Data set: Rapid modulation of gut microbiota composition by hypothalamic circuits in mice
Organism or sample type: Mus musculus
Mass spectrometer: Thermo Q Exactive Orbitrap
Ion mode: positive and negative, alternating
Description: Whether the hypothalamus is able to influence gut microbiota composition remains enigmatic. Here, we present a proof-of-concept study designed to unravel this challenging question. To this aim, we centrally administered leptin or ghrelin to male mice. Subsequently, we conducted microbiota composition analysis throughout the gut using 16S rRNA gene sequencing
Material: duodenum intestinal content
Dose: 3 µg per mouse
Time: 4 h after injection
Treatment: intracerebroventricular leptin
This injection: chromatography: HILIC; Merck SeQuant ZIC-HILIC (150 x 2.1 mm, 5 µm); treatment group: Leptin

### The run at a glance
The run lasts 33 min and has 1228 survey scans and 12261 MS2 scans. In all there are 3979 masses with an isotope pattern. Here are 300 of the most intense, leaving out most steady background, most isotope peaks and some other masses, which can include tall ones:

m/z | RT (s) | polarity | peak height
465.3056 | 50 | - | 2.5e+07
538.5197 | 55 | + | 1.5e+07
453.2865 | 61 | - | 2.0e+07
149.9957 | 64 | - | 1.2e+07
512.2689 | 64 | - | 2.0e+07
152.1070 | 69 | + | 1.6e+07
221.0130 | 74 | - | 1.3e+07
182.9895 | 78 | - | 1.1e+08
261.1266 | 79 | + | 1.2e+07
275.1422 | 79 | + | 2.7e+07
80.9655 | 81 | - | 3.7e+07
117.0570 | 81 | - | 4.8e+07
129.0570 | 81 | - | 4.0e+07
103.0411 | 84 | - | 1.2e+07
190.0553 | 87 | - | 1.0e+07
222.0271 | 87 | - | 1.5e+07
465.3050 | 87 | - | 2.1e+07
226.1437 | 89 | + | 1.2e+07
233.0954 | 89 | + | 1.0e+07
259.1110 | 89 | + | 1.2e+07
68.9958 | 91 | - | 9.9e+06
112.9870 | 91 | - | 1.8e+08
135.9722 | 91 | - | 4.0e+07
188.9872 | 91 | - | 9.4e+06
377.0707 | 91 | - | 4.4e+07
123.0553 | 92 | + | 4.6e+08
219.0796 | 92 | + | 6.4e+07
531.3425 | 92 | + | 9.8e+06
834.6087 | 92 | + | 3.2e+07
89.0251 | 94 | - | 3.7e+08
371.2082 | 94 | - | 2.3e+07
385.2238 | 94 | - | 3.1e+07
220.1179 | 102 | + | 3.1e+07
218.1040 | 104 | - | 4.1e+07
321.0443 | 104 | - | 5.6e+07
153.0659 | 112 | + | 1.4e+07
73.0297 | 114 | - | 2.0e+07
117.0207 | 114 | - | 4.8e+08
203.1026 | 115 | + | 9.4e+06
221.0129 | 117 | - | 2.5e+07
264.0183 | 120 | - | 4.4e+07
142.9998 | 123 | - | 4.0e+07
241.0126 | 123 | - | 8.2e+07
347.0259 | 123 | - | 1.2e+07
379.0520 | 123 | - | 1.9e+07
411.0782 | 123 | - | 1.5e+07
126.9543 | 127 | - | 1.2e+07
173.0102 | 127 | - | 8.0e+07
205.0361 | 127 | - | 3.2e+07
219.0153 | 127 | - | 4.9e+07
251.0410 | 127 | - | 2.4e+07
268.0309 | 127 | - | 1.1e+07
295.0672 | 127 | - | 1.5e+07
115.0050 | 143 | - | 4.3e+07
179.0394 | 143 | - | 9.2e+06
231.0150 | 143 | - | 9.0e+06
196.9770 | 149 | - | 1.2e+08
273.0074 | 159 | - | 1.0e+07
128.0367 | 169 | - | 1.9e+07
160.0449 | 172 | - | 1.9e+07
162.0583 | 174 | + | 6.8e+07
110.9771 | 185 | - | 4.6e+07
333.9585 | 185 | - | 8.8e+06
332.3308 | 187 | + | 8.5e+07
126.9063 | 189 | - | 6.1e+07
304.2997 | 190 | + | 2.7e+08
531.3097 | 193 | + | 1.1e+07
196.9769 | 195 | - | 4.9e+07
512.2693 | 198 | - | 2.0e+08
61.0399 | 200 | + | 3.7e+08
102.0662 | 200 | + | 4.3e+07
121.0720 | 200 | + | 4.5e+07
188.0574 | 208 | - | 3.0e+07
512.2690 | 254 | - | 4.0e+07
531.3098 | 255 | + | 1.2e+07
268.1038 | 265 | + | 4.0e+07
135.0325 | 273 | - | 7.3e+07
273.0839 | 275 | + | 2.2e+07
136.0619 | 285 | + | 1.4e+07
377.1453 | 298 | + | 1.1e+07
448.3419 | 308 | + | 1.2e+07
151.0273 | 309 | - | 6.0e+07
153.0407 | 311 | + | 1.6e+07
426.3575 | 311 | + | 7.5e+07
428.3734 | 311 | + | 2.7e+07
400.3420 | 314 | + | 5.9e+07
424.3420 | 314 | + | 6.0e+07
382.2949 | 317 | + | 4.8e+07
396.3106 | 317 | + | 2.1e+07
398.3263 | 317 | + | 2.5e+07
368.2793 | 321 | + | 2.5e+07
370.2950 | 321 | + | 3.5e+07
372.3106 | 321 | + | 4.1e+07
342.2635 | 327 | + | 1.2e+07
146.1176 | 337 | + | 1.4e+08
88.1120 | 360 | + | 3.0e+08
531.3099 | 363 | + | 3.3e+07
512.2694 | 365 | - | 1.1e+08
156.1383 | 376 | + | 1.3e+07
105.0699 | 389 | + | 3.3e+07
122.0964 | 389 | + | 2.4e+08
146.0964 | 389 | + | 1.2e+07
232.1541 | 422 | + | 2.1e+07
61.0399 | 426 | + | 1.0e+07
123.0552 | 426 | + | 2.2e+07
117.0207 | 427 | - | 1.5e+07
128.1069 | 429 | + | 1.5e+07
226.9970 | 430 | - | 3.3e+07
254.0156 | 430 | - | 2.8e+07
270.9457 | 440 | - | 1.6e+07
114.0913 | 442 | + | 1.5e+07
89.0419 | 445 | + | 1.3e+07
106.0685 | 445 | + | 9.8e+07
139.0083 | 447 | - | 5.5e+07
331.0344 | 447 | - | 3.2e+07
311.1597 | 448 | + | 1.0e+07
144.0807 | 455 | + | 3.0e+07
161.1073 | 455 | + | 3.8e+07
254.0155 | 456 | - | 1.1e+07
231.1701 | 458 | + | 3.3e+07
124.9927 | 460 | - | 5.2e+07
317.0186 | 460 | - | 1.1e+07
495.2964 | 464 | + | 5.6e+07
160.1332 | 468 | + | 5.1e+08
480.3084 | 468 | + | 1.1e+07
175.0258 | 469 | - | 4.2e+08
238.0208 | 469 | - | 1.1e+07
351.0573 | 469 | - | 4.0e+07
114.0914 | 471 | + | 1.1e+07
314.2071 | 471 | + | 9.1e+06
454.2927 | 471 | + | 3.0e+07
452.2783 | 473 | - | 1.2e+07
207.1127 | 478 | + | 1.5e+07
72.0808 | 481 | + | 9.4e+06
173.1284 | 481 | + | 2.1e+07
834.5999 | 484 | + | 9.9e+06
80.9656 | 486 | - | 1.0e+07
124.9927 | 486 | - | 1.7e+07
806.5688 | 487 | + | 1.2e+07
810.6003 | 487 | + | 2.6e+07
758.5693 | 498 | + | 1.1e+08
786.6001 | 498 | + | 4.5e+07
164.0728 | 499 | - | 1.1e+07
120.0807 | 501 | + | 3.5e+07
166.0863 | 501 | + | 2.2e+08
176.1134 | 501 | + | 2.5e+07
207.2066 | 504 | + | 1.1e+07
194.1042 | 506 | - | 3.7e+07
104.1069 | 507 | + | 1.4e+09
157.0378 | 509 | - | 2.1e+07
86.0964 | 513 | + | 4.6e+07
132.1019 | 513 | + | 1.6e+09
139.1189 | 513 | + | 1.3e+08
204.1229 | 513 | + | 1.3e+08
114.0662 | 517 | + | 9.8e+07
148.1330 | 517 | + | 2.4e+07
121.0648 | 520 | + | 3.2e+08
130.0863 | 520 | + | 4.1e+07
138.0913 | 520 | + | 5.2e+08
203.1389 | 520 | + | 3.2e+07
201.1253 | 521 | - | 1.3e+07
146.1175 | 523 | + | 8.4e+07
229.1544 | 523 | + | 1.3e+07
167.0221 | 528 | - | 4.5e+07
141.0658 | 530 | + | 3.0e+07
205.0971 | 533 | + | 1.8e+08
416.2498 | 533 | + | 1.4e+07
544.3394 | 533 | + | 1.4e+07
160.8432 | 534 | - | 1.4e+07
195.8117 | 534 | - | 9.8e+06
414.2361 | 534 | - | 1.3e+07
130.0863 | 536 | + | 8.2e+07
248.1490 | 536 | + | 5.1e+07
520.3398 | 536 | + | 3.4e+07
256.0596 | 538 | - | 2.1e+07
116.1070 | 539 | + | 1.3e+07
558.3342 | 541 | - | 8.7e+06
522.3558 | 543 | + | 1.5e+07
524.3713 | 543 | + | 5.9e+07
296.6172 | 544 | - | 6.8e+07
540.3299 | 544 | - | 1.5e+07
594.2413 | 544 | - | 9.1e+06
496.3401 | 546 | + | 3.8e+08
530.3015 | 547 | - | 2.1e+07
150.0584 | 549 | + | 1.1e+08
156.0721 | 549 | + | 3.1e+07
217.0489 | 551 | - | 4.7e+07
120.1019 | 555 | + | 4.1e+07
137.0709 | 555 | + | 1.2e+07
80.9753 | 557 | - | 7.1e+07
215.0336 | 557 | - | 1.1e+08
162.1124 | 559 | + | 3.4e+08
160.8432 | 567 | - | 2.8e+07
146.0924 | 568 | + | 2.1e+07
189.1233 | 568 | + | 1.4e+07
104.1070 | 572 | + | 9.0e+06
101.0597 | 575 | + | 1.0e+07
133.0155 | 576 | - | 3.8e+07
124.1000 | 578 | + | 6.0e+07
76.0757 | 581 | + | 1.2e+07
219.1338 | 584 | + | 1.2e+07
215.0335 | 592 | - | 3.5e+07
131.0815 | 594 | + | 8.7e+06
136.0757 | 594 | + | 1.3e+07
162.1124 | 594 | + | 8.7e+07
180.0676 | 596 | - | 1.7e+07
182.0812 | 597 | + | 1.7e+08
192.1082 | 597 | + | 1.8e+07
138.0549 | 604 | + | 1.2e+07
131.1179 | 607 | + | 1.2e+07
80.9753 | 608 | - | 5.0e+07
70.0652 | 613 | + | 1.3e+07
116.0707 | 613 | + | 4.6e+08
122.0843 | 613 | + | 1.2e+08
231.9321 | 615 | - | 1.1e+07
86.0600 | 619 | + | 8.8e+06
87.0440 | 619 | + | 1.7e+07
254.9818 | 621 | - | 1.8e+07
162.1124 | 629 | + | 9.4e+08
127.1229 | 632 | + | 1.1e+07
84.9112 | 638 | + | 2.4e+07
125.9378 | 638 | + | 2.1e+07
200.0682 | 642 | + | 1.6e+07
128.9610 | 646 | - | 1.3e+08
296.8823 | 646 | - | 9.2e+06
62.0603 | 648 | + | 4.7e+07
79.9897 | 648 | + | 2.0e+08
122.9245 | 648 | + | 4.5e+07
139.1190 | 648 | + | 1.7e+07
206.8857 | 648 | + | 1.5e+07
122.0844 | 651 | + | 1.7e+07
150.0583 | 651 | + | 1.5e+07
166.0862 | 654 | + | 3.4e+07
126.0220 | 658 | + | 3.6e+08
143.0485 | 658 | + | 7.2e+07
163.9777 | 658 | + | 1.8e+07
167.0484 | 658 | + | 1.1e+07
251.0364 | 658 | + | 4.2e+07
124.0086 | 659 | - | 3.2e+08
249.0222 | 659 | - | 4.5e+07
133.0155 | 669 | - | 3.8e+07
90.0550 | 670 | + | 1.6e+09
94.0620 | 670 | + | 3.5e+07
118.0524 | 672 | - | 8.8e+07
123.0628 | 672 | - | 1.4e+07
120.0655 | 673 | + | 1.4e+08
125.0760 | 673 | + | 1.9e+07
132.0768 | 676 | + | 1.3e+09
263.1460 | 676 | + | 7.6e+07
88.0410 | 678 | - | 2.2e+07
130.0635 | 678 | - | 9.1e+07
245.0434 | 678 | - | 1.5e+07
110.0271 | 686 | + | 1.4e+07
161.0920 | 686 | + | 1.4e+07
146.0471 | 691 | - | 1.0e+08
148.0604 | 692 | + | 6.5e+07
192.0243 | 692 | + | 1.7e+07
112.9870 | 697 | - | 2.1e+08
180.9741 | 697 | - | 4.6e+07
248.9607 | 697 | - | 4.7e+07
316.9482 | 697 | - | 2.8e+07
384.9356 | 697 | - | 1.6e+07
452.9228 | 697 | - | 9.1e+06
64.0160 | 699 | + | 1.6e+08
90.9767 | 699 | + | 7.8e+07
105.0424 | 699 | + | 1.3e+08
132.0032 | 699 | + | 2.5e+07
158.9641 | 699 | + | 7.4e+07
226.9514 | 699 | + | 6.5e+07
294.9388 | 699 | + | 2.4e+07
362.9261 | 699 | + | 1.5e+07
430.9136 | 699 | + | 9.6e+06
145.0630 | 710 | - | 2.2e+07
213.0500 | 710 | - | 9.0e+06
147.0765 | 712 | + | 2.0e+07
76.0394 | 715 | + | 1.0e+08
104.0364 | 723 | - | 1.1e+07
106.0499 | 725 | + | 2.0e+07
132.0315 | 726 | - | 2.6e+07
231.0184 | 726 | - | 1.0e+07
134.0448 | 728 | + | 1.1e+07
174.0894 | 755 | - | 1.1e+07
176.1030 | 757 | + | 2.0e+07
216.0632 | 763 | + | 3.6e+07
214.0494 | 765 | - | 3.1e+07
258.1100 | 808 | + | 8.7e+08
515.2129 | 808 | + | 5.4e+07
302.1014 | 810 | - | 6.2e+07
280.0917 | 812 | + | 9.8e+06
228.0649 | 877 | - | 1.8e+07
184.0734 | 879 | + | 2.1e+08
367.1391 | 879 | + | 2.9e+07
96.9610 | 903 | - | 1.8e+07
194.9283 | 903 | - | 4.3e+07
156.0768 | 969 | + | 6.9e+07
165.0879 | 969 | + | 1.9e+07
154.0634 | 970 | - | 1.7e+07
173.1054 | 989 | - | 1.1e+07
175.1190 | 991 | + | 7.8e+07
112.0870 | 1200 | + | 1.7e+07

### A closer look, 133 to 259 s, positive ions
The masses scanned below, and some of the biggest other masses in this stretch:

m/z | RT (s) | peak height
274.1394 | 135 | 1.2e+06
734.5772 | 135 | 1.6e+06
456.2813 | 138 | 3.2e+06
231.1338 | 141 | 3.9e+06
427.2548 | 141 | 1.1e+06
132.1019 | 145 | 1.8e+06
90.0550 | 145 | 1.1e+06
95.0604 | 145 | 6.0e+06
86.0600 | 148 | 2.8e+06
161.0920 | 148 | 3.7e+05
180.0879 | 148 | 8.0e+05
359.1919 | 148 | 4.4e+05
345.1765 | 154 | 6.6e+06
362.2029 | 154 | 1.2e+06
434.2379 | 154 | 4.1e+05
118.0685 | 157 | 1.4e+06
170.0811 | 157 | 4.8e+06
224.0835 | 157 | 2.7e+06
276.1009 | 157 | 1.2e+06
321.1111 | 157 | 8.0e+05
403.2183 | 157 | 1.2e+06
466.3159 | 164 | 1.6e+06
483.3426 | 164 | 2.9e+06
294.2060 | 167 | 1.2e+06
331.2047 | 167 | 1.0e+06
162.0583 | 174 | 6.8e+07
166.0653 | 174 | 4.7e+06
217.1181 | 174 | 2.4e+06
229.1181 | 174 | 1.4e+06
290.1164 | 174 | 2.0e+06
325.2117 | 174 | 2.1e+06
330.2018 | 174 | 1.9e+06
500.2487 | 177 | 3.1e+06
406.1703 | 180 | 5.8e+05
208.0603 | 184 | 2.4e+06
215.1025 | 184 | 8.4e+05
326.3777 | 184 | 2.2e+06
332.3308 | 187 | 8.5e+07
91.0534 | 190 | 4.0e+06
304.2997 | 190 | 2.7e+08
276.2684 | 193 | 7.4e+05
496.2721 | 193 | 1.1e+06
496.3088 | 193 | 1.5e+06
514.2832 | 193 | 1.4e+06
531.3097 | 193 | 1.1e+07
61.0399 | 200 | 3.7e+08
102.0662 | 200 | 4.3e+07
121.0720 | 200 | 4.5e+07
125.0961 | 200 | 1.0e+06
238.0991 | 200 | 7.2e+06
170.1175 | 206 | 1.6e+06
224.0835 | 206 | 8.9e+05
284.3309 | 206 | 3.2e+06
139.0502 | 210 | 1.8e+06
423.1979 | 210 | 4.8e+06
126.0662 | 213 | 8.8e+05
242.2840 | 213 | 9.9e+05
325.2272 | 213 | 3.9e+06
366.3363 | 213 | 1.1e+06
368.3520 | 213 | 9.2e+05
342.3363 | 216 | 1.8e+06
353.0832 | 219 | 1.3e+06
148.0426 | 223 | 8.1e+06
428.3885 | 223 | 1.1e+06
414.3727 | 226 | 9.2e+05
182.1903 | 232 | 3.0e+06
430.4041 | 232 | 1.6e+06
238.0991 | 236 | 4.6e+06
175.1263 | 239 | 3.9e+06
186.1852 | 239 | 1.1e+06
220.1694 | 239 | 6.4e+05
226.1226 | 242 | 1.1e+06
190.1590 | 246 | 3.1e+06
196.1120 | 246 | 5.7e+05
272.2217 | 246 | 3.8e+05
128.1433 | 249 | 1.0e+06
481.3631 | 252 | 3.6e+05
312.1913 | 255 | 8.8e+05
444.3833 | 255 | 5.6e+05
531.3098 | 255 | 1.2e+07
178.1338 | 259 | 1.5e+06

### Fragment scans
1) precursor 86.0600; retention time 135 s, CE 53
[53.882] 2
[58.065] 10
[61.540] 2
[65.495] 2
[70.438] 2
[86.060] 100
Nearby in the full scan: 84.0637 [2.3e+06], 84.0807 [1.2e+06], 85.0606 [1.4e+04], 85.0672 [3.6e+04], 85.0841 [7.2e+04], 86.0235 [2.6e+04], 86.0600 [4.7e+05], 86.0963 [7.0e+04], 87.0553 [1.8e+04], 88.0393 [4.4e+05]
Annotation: Ion formula C4H8NO+; adduct and structure open. A better scan would help confirm this. (p = 0.97).
Assigned peaks:
  58.065 C3H8N+ loss of CO
  86.060 C4H8NO+ precursor

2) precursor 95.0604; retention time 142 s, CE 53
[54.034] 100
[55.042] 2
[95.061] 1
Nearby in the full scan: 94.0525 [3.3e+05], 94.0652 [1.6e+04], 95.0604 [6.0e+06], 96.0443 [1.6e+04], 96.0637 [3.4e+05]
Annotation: Ion formula C5H7N2+; adduct and structure open. (p = 1.00).
Assigned peaks:
  54.034 C3H4N+ loss of C2H3N
  95.061 C5H7N2+ precursor

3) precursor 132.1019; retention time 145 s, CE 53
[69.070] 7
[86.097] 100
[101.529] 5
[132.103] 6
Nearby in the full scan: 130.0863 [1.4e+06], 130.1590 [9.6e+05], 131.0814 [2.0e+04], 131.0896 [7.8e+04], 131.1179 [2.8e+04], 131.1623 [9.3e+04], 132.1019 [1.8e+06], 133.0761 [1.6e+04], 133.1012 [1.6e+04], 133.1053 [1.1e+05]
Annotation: Tentatively Isoleucine, CCC(C)C(N)C(=O)O or a related isomer (C6H13NO2, [M+H]+). (p = 0.53). Class: Carboxylic acids and derivatives.
Assigned peaks:
  69.070 C5H9+ loss of CH5NO2
  86.097 C5H12N+ loss of CH2O2
  132.103 C6H14NO2+ precursor
Possible structures for C6H13NO2 [M+H]+ (probability):
  26% Isoleucine, CCC(C)C(N)C(=O)O
  9% Leucine, CC(C)CC(N)C(=O)O
  3% Norleucine, CCCCC(N)C(=O)O
  62% other

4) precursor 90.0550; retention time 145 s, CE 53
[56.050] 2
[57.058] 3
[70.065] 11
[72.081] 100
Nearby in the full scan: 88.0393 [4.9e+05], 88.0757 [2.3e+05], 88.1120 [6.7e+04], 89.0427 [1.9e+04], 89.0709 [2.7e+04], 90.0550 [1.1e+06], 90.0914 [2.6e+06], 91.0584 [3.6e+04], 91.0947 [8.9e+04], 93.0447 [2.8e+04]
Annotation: Ion formula C3H8NO2+; adduct and structure open. Much of the strong signal is not assigned to this ion. The spectrum may be mixed.

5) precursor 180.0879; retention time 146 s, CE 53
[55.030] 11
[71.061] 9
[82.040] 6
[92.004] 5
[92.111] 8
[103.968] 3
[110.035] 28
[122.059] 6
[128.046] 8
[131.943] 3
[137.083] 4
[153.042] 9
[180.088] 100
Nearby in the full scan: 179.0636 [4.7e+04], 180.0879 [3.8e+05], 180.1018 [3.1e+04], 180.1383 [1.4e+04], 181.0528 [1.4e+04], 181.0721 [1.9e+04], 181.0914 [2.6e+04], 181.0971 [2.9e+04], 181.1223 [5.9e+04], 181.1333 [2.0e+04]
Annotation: Likely formula C7H9N5O ([M+H]+, ion C7H10N5O+). (p = 0.99).
Assigned peaks:
  55.030 C2H3N2+
  71.061 C3H7N2+
  82.040 C3H4N3+ loss of C4H6N2O
  110.035 C4H4N3O+ loss of C3H6N2
  122.059 C5H6N4+•
  137.083 C6H9N4+ loss of HNCO
  180.088 C7H10N5O+ precursor
Possible structures for C7H9N5O [M+H]+ (probability):
  46% CN(C)c1nc2nc[nH]c2c(=O)[nH]1
  54% other

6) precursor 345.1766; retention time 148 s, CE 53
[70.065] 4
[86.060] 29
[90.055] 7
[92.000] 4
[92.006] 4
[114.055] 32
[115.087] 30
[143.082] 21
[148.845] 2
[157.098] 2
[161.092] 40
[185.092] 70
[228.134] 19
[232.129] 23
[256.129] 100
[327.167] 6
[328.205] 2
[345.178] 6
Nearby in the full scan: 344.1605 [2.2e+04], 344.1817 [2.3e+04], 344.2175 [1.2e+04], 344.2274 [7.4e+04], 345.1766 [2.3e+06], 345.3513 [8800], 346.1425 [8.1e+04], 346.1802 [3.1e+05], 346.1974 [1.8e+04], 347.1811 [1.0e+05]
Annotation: Ion formula C14H25N4O6+; adduct and structure open. (p = 1.00).
Assigned peaks:
  70.065 C4H8N+
  86.060 C4H8NO+
  90.055 C3H8NO2+
  114.055 C5H8NO2+
  115.087 C5H11N2O+
  143.082 C6H11N2O2+
  161.092 C6H13N2O3+
  185.092 C8H13N2O3+
  228.134 C10H18N3O3+
  232.129 C9H18N3O4+
  256.129 C11H18N3O4+ loss of C3H7NO2
  327.167 C14H23N4O5+ loss of H2O
  345.178 C14H25N4O6+ precursor

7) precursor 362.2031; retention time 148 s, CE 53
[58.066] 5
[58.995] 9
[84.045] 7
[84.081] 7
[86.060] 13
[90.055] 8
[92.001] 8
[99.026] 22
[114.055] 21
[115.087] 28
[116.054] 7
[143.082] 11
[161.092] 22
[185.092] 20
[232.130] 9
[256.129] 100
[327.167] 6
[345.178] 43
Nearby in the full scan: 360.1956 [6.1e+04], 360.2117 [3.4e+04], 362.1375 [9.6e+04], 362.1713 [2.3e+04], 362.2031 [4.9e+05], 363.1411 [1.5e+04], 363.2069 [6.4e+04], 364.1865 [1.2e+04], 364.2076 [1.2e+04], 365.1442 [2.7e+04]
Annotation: Tentatively CC(=O)NC(C)C(=O)NC(C)C(=O)NC(C)C(=O)NC(C)C(=O)O or a related isomer (C14H24N4O6, [M+NH4]+). (p = 0.63).
Assigned peaks:
  58.066 C3H8N+
  84.045 C4H6NO+
  84.081 C5H10N+
  86.060 C4H8NO+
  90.055 C3H8NO2+
  114.055 C5H8NO2+
  115.087 C5H11N2O+
  143.082 C6H11N2O2+
  161.092 C6H13N2O3+
  185.092 C8H13N2O3+
  232.130 C9H18N3O4+
  256.129 C11H18N3O4+
  327.167 C14H23N4O5+ loss of H2O + NH3
  345.178 C14H25N4O6+ loss of NH3

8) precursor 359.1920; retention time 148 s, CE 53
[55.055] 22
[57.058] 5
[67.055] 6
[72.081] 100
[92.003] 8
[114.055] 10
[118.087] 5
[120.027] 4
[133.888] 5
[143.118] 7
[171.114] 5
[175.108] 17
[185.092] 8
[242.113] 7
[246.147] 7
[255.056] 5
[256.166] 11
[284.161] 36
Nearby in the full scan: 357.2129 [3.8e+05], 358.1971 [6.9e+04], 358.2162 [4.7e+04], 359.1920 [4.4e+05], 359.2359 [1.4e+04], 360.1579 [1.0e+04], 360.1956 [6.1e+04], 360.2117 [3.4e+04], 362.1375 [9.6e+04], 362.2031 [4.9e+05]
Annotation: Likely formula C15H26N4O6 ([M+H]+, ion C15H27N4O6+). (p = 0.95). Class: Polypeptides.
Assigned peaks:
  55.055 C4H7+
  67.055 C5H7+
  72.081 C4H10N+
  114.055 C5H8NO2+
  118.087 C5H12NO2+
  143.118 C7H15N2O+
  175.108 C7H15N2O3+
  185.092 C8H13N2O3+
  256.166 C12H22N3O3+
  284.161 C13H22N3O4+ loss of C2H5NO2
Possible structures for C15H26N4O6 [M+H]+ (probability):
  20% CC(=O)NC(C)C(=O)NC(C)C(=O)NC(C(=O)NCC(=O)O)C(C)C (in silico)
  80% other

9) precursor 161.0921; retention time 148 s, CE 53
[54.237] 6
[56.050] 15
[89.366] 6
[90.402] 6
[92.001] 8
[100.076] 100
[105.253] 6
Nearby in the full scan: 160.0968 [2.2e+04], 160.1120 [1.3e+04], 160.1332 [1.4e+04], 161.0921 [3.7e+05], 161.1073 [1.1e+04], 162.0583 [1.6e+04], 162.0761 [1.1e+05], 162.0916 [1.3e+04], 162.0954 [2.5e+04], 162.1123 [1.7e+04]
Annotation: Ion formula C6H13N2O3+; adduct and structure open. (p = 0.99).
Assigned peaks:
  56.050 C3H6N+
  100.076 C5H10NO+ loss of CH3NO2

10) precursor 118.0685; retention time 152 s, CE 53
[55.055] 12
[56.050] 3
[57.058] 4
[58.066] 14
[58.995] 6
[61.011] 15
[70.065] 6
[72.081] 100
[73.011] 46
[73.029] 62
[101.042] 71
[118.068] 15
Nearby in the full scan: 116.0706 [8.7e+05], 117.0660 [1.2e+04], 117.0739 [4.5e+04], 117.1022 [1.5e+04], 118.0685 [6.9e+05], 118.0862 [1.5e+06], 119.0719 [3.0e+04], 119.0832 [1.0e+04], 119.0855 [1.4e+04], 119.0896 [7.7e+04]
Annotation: Likely formula C5H11NS ([M+H]+, ion C5H12NS+). (p = 0.96).
Assigned peaks:
  55.055 C4H7+ loss of CH5NS
  58.066 C3H8N+ loss of C2H4S
  58.995 C2H3S+ loss of C3H9N
  61.011 C2H5S+ loss of C3H7N
  70.065 C4H8N+ loss of CH4S
  72.081 C4H10N+ loss of CH2S
  73.011 C3H5S+ loss of C2H7N
  101.042 C5H9S+ loss of NH3
  118.068 C5H12NS+ precursor

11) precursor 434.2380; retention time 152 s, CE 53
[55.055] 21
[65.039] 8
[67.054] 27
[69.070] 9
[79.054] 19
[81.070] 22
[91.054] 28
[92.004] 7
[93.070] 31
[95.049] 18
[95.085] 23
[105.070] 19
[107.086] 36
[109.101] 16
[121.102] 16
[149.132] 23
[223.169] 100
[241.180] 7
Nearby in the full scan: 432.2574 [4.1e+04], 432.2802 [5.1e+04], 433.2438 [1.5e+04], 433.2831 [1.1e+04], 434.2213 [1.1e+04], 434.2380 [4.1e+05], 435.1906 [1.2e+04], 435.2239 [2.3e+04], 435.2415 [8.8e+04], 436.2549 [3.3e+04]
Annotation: Likely formula C20H32O9 ([M+NH4]+, ion C20H36NO9+). (p = 0.76).
Assigned peaks:
  55.055 C4H7+
  65.039 C5H5+
  67.054 C5H7+
  69.070 C5H9+
  79.054 C6H7+
  81.070 C6H9+
  91.054 C7H7+
  93.070 C7H9+
  95.049 C6H7O+
  95.085 C7H11+
  105.070 C8H9+
  107.086 C8H11+
  109.101 C8H13+
  121.102 C9H13+
  149.132 C11H17+
  223.169 C14H23O2+
  241.180 C14H25O3+

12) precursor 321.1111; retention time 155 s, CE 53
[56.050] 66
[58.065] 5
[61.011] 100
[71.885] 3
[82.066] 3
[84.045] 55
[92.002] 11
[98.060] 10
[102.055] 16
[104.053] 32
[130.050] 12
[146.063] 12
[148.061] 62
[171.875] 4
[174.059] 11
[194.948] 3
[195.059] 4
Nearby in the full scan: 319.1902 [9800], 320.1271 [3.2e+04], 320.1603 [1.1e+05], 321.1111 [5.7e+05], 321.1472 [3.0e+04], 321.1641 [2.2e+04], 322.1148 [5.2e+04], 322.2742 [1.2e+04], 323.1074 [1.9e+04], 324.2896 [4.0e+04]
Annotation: Likely formula C12H20N2O6S ([M+H]+, ion C12H21N2O6S+). (p = 0.98).
Assigned peaks:
  56.050 C3H6N+
  58.065 C3H8N+
  61.011 C2H5S+
  84.045 C4H6NO+
  98.060 C5H8NO+
  102.055 C4H8NO2+
  104.053 C4H10NS+
  130.050 C5H8NO3+
  146.063 C6H12NOS+
  148.061 C5H10NO4+
  174.059 C7H12NO2S+
  195.059 C9H11N2OS+
Possible structures for C12H20N2O6S [M+H]+ (probability):
  23% CSCCC(NC(C)=O)C(=O)NC(CCC(=O)O)C(=O)O (in silico)
  77% other

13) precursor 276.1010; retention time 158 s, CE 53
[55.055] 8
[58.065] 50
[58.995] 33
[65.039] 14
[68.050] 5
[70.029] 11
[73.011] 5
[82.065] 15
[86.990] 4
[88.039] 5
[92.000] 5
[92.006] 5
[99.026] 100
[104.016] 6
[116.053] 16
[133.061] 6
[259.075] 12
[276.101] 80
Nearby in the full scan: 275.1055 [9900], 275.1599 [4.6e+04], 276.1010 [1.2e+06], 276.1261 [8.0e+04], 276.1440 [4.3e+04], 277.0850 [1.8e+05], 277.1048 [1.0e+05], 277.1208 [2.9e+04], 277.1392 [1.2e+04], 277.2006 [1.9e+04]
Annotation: Likely formula C10H17N3O4S ([M+H]+, ion C10H18N3O4S+). (p = 0.96).
Assigned peaks:
  55.055 C4H7+
  58.065 C3H8N+
  58.995 C2H3S+
  65.039 C5H5+
  68.050 C4H6N+
  70.029 C3H4NO+
  73.011 C3H5S+
  82.065 C5H8N+
  88.039 C3H6NO2+
  99.026 C5H7S+
  104.016 C3H6NOS+
  116.053 C5H10NS+
  133.061 C4H9N2O3+
  259.075 C10H15N2O4S+ loss of NH3
  276.101 C10H18N3O4S+ precursor
Possible structures for C10H17N3O4S [M+H]+ (probability):
  17% CC1(C)NC(C(=O)NC(CC(N)=O)C(=O)O)CS1 (in silico)
  83% other

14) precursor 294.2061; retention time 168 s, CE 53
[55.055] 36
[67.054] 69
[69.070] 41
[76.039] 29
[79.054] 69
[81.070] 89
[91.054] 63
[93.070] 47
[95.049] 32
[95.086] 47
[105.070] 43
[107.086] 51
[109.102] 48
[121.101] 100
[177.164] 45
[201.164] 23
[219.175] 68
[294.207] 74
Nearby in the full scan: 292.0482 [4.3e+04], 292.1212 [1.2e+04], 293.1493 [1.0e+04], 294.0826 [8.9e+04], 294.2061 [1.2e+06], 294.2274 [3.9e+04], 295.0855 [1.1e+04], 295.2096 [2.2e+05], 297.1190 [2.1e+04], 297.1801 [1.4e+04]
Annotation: Level 3: related to FA 18:3 amide of glycine, with -C3H6 (-42.0470 Da). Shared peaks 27, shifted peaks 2. Likely C17H27NO3, observed as [M+H]+. Likely change: C3H6 fewer (shorter chain). The link is tentative.
Assigned peaks:
  55.055 C4H7+
  67.054 C5H7+
  69.070 C5H9+
  76.039 C2H6NO2+
  79.054 C6H7+
  81.070 C6H9+
  91.054 C7H7+
  93.070 C7H9+
  95.049 C6H7O+
  95.086 C7H11+
  105.070 C8H9+
  107.086 C8H11+
  109.102 C8H13+
  121.101 C9H13+
  177.164 C13H21+
  201.164 C15H21+ loss of C2H7NO3
  219.175 C15H23O+ loss of C2H5NO2
  294.207 C17H28NO3+ precursor

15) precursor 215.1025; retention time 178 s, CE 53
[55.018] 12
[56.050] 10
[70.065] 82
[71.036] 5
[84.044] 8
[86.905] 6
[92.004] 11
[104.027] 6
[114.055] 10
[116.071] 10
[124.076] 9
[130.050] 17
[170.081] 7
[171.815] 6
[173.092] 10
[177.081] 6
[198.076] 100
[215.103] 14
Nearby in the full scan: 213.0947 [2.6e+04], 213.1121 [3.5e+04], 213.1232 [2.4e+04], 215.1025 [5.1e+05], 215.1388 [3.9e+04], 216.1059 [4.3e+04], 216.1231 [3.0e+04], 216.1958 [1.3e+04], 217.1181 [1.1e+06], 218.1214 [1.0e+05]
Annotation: Ion formula C9H15N2O4+; adduct and structure open. (p = 1.00).
Assigned peaks:
  55.018 C3H3O+
  56.050 C3H6N+
  70.065 C4H8N+
  84.044 C4H6NO+
  114.055 C5H8NO2+
  116.071 C5H10NO2+ loss of C4H5NO2
  124.076 C7H10NO+ loss of C2H5NO3
  130.050 C5H8NO3+ loss of C4H7NO
  170.081 C8H12NO3+ loss of CH3NO
  173.092 C7H13N2O3+ loss of C2H2O
  198.076 C9H12NO4+ loss of NH3
  215.103 C9H15N2O4+ precursor

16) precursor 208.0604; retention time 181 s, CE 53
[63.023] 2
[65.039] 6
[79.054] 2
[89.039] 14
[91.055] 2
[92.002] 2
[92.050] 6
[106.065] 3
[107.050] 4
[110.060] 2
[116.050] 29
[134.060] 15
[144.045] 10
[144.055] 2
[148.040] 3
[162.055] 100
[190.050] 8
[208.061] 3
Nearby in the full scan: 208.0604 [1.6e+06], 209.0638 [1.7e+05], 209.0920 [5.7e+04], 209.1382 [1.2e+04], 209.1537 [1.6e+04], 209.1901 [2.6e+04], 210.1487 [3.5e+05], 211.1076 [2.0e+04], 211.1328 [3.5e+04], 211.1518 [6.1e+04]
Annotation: Likely formula C10H9NO4 ([M+H]+, ion C10H10NO4+). (p = 0.97). Class: Indoles and derivatives.
Assigned peaks:
  65.039 C5H5+
  89.039 C7H5+
  92.050 C6H6N+
  116.050 C8H6N+ loss of C2H4O4
  134.060 C8H8NO+ loss of C2H2O3
  144.045 C9H6NO+ loss of CH2O2 + H2O
  162.055 C9H8NO2+ loss of CH2O2
  190.050 C10H8NO3+ loss of H2O
  208.061 C10H10NO4+ precursor
Possible structures for C10H9NO4 [M+H]+ (probability):
  14% 2-(7-hydroxy-2-oxo-1,3-dihydroindol-3-yl)acetic acid, O=C(O)CC1C(=O)Nc2c(O)cccc21
  5% 2-(6-hydroxy-2-oxo-1,3-dihydroindol-3-yl)acetic acid, O=C(O)CC1C(=O)Nc2cc(O)ccc21
  3% 2-(5-hydroxy-2-oxo-1,3-dihydroindol-3-yl)acetic acid, O=C(O)CC1C(=O)Nc2ccc(O)cc21 (in silico)
  78% other

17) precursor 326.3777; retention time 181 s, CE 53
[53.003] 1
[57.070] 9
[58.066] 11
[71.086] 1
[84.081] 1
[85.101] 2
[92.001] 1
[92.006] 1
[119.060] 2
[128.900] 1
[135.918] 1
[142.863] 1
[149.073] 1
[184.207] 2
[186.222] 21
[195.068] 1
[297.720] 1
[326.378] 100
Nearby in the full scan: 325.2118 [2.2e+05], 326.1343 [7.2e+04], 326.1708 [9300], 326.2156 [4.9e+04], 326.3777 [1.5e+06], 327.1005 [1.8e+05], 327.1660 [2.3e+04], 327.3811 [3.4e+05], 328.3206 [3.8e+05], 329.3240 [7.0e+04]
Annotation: Didecyl-dimethylammonium, CCCCCCCCCC[N+](C)(C)CCCCCCCCCC or a close isomer (C22H48N, [M]+). (p = 0.95).
Assigned peaks:
  57.070 C4H9+
  58.066 C3H8N+
  71.086 C5H11+
  85.101 C6H13+
  184.207 C12H26N+
  186.222 C12H28N+
  326.378 C22H48N+ precursor

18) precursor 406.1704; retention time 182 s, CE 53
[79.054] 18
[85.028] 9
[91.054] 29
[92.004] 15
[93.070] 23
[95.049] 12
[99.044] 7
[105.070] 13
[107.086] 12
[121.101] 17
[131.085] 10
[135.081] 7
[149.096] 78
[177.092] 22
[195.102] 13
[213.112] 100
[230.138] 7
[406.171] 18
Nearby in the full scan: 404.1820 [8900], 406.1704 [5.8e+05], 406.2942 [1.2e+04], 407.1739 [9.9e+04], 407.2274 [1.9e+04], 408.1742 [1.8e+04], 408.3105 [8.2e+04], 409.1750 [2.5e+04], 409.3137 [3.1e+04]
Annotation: Likely formula C17H24O10 ([M+NH4]+, ion C17H28NO10+). (p = 0.97).
Assigned peaks:
  79.054 C6H7+
  85.028 C4H5O2+
  91.054 C7H7+
  93.070 C7H9+
  95.049 C6H7O+
  99.044 C5H7O2+
  105.070 C8H9+
  107.086 C8H11+
  121.101 C9H13+
  131.085 C10H11+
  135.081 C9H11O+
  149.096 C10H13O+
  177.092 C11H13O2+
  195.102 C11H15O3+
  213.112 C11H17O4+
  230.138 C11H20NO4+
  406.171 C17H28NO10+ precursor

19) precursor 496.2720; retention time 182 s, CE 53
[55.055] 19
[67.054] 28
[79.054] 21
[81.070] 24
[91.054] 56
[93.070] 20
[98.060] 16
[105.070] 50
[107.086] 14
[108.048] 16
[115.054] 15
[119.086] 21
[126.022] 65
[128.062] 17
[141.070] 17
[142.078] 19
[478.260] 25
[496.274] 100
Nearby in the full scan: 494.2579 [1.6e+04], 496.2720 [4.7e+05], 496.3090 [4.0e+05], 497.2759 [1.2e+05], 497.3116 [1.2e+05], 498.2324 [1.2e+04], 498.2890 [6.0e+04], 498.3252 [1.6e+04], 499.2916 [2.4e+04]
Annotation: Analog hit: Taurodeoxycholic acid | CC(CCC(=O)NCCS(=O)(=O)O)C1CCC2C3CCC4CC(O)CCC4(C)C3CC(O)C12C | [M+H]+ | delta -4.0313 | -H4. (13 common, 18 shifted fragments) Ion C26H42NO6S+, neutral C26H41NO6S. The link is tentative.
Assigned peaks:
  55.055 C4H7+
  67.054 C5H7+
  79.054 C6H7+
  81.070 C6H9+
  91.054 C7H7+
  93.070 C7H9+
  105.070 C8H9+
  107.086 C8H11+
  115.054 C9H7+
  119.086 C9H11+
  126.022 C2H8NO3S+
  141.070 C11H9+
  496.274 C26H42NO6S+ precursor

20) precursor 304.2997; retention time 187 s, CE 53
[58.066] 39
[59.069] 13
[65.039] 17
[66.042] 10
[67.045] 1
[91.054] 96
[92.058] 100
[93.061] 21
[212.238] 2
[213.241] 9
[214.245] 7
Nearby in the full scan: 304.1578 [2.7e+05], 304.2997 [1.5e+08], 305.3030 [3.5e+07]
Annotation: Ion formula C21H38N+; adduct and structure open. (p = 0.99).
Assigned peaks:
  58.066 C3H8N+
  65.039 C5H5+
  91.054 C7H7+

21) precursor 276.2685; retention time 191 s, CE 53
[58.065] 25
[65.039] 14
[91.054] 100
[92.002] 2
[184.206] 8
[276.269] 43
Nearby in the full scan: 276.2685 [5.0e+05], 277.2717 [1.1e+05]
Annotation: Ion formula C19H34N+; adduct and structure open. (p = 1.00). Class: Benzene and substituted derivatives.
Assigned peaks:
  58.065 C3H8N+
  65.039 C5H5+
  91.054 C7H7+
  184.206 C12H26N+ loss of C7H8
  276.269 C19H34N+ precursor

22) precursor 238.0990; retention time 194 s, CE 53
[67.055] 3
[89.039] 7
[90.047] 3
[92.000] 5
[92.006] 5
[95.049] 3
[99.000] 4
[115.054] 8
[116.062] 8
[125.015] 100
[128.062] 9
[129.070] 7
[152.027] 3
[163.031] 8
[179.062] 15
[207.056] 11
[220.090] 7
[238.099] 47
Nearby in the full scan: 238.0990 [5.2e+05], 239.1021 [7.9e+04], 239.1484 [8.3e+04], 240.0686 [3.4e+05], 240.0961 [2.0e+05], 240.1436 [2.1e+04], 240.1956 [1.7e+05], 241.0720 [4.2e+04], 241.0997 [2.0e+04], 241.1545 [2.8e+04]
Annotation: Ion formula C13H17ClNO+; adduct and structure open. (p = 1.00). Class: Benzene and substituted derivatives.
Assigned peaks:
  89.039 C7H5+
  99.000 C5H4Cl+
  115.054 C9H7+
  125.015 C7H6Cl+
  129.070 C10H9+
  163.031 C10H8Cl+ loss of C3H9NO
  179.062 C11H12Cl+ loss of C2H5NO
  207.056 C12H12ClO+ loss of CH5N
  220.090 C13H15ClN+ loss of H2O
  238.099 C13H17ClNO+ precursor

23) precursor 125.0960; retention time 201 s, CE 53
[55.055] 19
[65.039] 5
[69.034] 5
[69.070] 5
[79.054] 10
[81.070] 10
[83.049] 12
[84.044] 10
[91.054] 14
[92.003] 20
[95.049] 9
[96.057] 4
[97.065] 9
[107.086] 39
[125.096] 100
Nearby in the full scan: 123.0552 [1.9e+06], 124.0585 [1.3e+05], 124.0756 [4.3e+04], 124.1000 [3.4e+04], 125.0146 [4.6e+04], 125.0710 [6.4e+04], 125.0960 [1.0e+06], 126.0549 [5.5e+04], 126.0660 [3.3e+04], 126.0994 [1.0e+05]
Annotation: Likely formula C8H12O ([M+H]+, ion C8H13O+). (p = 0.95). Class: Organooxygen compounds.
Assigned peaks:
  55.055 C4H7+ loss of C4H6O
  65.039 C5H5+ loss of C3H8O
  69.034 C4H5O+ loss of C4H8
  69.070 C5H9+ loss of C3H4O
  79.054 C6H7+ loss of C2H6O
  81.070 C6H9+ loss of C2H4O
  83.049 C5H7O+ loss of C3H6
  91.054 C7H7+
  95.049 C6H7O+ loss of C2H6
  97.065 C6H9O+ loss of C2H4
  107.086 C8H11+ loss of H2O
  125.096 C8H13O+ precursor
Possible structures for C8H12O [M+H]+ (probability):
  6% 6-Methyl-3,5-heptadien-2-one, CC(=O)C=CC=C(C)C
  5% 3,6-dimethylcyclohex-2-en-1-one, CC1=CC(=O)C(C)CC1
  5% 2,4-Octadienal, CCCC=CC=CC=O
  4% 2-methylhepta-2,5-dien-4-one, CC=CC(=O)C=C(C)C
  4% 4-methylhepta-3,5-dien-2-one, CC=CC(C)=CC(C)=O
  76% other

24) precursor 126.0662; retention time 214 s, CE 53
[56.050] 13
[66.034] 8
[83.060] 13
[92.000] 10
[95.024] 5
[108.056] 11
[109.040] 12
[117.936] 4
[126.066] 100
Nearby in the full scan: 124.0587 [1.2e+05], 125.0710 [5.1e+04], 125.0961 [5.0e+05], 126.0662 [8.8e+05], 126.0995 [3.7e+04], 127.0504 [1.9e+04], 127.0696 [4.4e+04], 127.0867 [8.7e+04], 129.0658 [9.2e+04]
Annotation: Ion formula probably C5H8N3O+. This spectrum alone may not be enough to confirm it. (p = 0.84).
Assigned peaks:
  56.050 C3H6N+ loss of C2H2N2O
  66.034 C4H4N+ loss of CH4N2O
  83.060 C4H7N2+ loss of HNCO
  95.024 C4H3N2O+ loss of CH5N
  108.056 C5H6N3+ loss of H2O
  109.040 C5H5N2O+ loss of NH3
  126.066 C5H8N3O+ precursor

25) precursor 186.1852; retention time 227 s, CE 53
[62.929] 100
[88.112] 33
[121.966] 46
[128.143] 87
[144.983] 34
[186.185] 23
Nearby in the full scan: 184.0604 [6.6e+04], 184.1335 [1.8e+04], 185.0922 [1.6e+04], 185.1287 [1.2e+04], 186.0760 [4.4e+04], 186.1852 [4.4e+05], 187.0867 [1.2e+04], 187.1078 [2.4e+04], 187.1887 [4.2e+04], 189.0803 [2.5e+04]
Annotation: Ion formula probably C11H24NO+. Much of the strong signal is not assigned to this ion.

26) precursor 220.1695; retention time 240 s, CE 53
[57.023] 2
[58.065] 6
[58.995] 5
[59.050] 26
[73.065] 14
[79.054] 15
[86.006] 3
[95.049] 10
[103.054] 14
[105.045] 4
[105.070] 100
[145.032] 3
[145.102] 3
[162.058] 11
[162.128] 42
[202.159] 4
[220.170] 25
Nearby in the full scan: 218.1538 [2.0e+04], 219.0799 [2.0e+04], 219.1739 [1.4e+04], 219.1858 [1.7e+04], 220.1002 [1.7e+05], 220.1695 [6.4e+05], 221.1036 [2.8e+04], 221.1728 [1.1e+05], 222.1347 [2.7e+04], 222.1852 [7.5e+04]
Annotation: Likely formula C14H21NO ([M+H]+, ion C14H22NO+). (p = 0.91). Class: Benzene and substituted derivatives.
Assigned peaks:
  58.065 C3H8N+
  59.050 C3H7O+
  73.065 C4H9O+
  79.054 C6H7+
  95.049 C6H7O+
  103.054 C8H7+
  105.070 C8H9+
  162.128 C11H16N+ loss of C3H6O
  202.159 C14H20N+ loss of H2O
  220.170 C14H22NO+ precursor
Possible structures for C14H21NO [M+H]+ (probability):
  13% 2,6-dimethyl-4-(2-phenylethyl)morpholine, CC1CN(CCc2ccccc2)CC(C)O1
  87% other

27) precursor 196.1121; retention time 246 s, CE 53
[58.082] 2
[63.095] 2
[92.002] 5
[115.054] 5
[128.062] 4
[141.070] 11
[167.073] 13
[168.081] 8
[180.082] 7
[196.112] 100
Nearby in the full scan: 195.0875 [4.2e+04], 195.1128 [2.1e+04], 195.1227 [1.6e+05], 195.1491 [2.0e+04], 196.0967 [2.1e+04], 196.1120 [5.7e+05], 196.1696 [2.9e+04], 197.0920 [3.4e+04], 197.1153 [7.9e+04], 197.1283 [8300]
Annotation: Ion formula C14H14N+; adduct and structure open. (p = 0.98).
Assigned peaks:
  115.054 C9H7+ loss of C5H7N
  128.062 C10H8+•
  141.070 C11H9+ loss of C3H5N
  167.073 C12H9N+•
  168.081 C12H10N+ loss of C2H4
  180.082 C13H10N+ loss of CH4
  196.112 C14H14N+ precursor

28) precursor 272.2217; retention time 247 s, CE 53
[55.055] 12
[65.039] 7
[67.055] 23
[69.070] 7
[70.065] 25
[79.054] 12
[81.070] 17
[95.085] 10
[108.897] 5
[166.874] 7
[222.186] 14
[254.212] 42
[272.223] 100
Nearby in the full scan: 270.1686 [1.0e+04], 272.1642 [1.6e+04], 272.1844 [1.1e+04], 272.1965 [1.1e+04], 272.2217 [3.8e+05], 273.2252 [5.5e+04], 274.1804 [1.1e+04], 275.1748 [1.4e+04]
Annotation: [M+H]+ of C15H29NO3; best candidate, uncertain: COC(=O)CCCCCCCC1CCC(O)C(C)N1. (p = 0.65).
Assigned peaks:
  55.055 C4H7+
  65.039 C5H5+
  67.055 C5H7+
  69.070 C5H9+
  70.065 C4H8N+
  79.054 C6H7+
  81.070 C6H9+
  95.085 C7H11+
  222.186 C14H24NO+
  254.212 C15H28NO2+ loss of H2O
  272.223 C15H30NO3+ precursor
Possible structures for C15H29NO3 [M+H]+ (probability):
  65% COC(=O)CCCCCCCC1CCC(O)C(C)N1
  35% other

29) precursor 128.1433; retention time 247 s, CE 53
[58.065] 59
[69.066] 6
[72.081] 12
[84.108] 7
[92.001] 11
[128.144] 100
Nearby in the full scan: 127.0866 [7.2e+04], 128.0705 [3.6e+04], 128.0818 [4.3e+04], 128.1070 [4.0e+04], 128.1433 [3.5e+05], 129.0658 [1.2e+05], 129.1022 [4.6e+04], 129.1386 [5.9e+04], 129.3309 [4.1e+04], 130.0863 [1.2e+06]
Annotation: Likely formula C8H17N ([M+H]+, ion C8H18N+). (p = 0.76).
Assigned peaks:
  58.065 C3H8N+ loss of C5H10
  72.081 C4H10N+ loss of C4H8
  128.144 C8H18N+ precursor

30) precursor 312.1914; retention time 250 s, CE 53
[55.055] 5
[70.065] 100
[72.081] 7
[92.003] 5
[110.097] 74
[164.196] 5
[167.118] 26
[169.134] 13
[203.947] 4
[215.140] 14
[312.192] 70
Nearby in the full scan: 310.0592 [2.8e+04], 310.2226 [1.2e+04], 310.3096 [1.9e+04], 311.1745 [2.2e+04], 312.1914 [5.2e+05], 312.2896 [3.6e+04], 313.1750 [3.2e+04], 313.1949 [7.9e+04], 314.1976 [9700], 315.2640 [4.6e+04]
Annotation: Ion formula probably C15H26N3O4+. (p = 0.50).
Assigned peaks:
  55.055 C4H7+
  70.065 C4H8N+
  72.081 C4H10N+
  110.097 C7H12N+
  167.118 C9H15N2O+
  169.134 C9H17N2O+
  215.140 C10H19N2O3+ loss of C5H7NO
  312.192 C15H26N3O4+ precursor
Possible structures for C15H25N3O4 [M+H]+ (probability):
  21% Pro-Pro-Val, CC(C)C(NC(=O)C1CCCN1C(=O)C1CCCN1)C(=O)O
  79% other

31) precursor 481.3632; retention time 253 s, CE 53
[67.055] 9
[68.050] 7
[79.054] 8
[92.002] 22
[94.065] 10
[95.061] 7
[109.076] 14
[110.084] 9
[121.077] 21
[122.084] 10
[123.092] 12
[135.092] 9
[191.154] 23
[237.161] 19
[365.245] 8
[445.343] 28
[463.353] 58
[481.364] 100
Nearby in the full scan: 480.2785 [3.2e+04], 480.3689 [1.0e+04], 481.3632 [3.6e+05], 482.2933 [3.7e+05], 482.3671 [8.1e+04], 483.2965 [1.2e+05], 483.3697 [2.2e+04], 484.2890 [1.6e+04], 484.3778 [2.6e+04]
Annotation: Ion C27H49N2O5+; neutral C27H48N2O5, RDBE 5; structure open.
Assigned peaks:
  67.055 C5H7+
  68.050 C4H6N+
  79.054 C6H7+
  94.065 C6H8N+
  95.061 C5H7N2+
  109.076 C6H9N2+
  121.077 C7H9N2+
  122.084 C7H10N2+•
  123.092 C7H11N2+
  135.092 C8H11N2+
  191.154 C12H19N2+
  237.161 C13H21N2O2+
  365.245 C20H33N2O4+
  445.343 C27H45N2O3+ loss of 2 H2O
  463.353 C27H47N2O4+ loss of H2O
  481.364 C27H49N2O5+ precursor

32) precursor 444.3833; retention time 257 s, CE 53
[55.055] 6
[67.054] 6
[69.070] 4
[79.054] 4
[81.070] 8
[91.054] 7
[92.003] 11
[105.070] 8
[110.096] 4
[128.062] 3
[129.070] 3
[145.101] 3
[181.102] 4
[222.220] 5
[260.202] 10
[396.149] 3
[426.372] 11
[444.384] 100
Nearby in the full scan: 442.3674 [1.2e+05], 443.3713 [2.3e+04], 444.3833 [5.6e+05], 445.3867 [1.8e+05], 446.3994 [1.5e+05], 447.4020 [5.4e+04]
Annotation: Ion formula C29H50NO2+; adduct and structure open. (p = 0.91).
Assigned peaks:
  55.055 C4H7+
  67.054 C5H7+
  69.070 C5H9+
  79.054 C6H7+
  81.070 C6H9+
  91.054 C7H7+
  105.070 C8H9+
  110.096 C7H12N+
  128.062 C10H8+•
  129.070 C10H9+
  145.101 C11H13+
  181.102 C14H13+
  260.202 C17H26NO+
  426.372 C29H48NO+ loss of H2O
  444.384 C29H50NO2+ precursor

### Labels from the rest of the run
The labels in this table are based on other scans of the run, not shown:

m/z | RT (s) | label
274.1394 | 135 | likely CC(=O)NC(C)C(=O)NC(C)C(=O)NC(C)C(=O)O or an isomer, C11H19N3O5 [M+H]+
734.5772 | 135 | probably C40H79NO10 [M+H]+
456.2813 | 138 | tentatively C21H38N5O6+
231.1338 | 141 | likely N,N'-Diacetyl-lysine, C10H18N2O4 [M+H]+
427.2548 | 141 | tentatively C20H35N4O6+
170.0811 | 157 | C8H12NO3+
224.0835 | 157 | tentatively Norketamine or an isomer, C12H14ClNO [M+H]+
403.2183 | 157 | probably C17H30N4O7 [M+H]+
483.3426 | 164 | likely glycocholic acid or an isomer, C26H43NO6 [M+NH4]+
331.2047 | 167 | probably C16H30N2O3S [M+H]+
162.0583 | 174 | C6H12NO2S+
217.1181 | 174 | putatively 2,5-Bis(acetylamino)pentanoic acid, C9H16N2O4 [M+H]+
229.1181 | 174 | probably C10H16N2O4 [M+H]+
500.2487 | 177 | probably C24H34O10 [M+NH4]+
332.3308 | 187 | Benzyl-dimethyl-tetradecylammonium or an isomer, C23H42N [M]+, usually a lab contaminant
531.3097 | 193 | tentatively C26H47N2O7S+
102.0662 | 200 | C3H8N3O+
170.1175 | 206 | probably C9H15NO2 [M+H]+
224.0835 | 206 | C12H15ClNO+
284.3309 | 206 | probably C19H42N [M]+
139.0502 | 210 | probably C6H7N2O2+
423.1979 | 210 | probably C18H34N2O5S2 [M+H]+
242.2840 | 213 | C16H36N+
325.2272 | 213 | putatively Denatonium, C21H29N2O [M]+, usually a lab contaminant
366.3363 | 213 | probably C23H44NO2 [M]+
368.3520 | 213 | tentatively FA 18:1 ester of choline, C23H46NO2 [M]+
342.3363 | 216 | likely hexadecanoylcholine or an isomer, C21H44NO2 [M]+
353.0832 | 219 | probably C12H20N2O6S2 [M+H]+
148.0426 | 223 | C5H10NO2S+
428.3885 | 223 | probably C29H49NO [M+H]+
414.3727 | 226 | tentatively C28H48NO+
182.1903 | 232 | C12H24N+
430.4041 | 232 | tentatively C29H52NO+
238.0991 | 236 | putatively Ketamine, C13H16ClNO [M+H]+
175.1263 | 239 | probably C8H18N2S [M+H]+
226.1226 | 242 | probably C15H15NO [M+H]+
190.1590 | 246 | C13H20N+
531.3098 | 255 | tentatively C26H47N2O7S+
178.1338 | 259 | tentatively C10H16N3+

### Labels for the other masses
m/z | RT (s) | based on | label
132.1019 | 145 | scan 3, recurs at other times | tentatively Isoleucine or an isomer, C6H13NO2 [M+H]+ (perhaps background, or a peak's tail)
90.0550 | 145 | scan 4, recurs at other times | probably C3H8NO2+ (the spectrum may be mixed) (perhaps background, or a peak's tail)
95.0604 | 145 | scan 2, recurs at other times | C5H7N2+ (perhaps background, or a peak's tail)
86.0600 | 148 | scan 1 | probably C4H8NO+
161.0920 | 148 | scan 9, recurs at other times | C6H13N2O3+ (perhaps background, or a peak's tail)
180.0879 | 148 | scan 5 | probably C7H9N5O [M+H]+
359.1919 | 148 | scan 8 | probably C15H26N4O6 [M+H]+
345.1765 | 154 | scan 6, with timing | probably [M+H]+ of the molecule that gives 362.2029 (C14H24N4O6)
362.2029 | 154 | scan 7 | tentatively CC(=O)NC(C)C(=O)NC(C)C(=O)NC(C)C(=O)NC(C)C(=O)O or an isomer, C14H24N4O6 [M+NH4]+
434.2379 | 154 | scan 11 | probably C20H32O9 [M+NH4]+
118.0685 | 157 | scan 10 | probably C5H11NS [M+H]+
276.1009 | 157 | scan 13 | probably C10H17N3O4S [M+H]+
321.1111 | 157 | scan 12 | probably C12H20N2O6S [M+H]+
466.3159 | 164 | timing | probably [M+H]+ of the molecule that gives 483.3426 (likely glycocholic acid or an isomer)
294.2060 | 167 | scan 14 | probably C17H27NO3 [M+H]+
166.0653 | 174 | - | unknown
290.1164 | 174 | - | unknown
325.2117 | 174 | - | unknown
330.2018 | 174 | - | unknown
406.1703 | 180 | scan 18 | probably C17H24O10 [M+NH4]+
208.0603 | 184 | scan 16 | probably C10H9NO4 [M+H]+
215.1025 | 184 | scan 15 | C9H15N2O4+
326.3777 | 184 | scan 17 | Didecyl-dimethylammonium or an isomer, C22H48N [M]+, usually a lab contaminant
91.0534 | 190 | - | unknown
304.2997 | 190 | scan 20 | C21H38N+
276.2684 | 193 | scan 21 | C19H34N+
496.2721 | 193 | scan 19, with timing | probably [M+H-H2O]+ of the molecule that gives 531.3097 (tentatively C26H43NO7S)
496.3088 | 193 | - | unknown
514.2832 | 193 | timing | probably [M+H]+ of the molecule that gives 531.3097 (tentatively C26H43NO7S)
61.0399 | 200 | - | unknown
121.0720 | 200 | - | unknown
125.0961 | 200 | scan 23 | probably C8H12O [M+H]+
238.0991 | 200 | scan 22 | C13H17ClNO+
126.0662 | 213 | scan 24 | tentatively C5H8N3O+
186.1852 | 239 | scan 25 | tentatively C11H24NO+ (the spectrum may be mixed)
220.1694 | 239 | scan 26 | probably C14H21NO [M+H]+
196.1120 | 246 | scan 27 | C14H14N+
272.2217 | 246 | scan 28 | tentatively COC(=O)CCCCCCCC1CCC(O)C(C)N1, C15H29NO3 [M+H]+
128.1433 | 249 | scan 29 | probably C8H17N [M+H]+
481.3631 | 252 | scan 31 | C27H49N2O5+
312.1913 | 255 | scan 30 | tentatively C15H26N3O4+
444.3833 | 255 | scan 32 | C29H50NO2+

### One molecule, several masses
- At 154 s, 2 masses probably come from one molecule, tentatively CC(=O)NC(C)C(=O)NC(C)C(=O)NC(C)C(=O)NC(C)C(=O)O or an isomer (C14H24N4O6): 362.2029 [M+NH4]+ and 345.1765 [M+H]+.
- At 164 s, 2 masses probably come from one molecule, likely glycocholic acid or an isomer (C26H43NO6): 483.3426 [M+NH4]+ and 466.3159 [M+H]+.
- At 193 s, 3 masses probably come from one molecule, C26H43NO7S: 531.3097 [M+NH4]+, 514.2832 [M+H]+ and 496.2721 [M+H-H2O]+.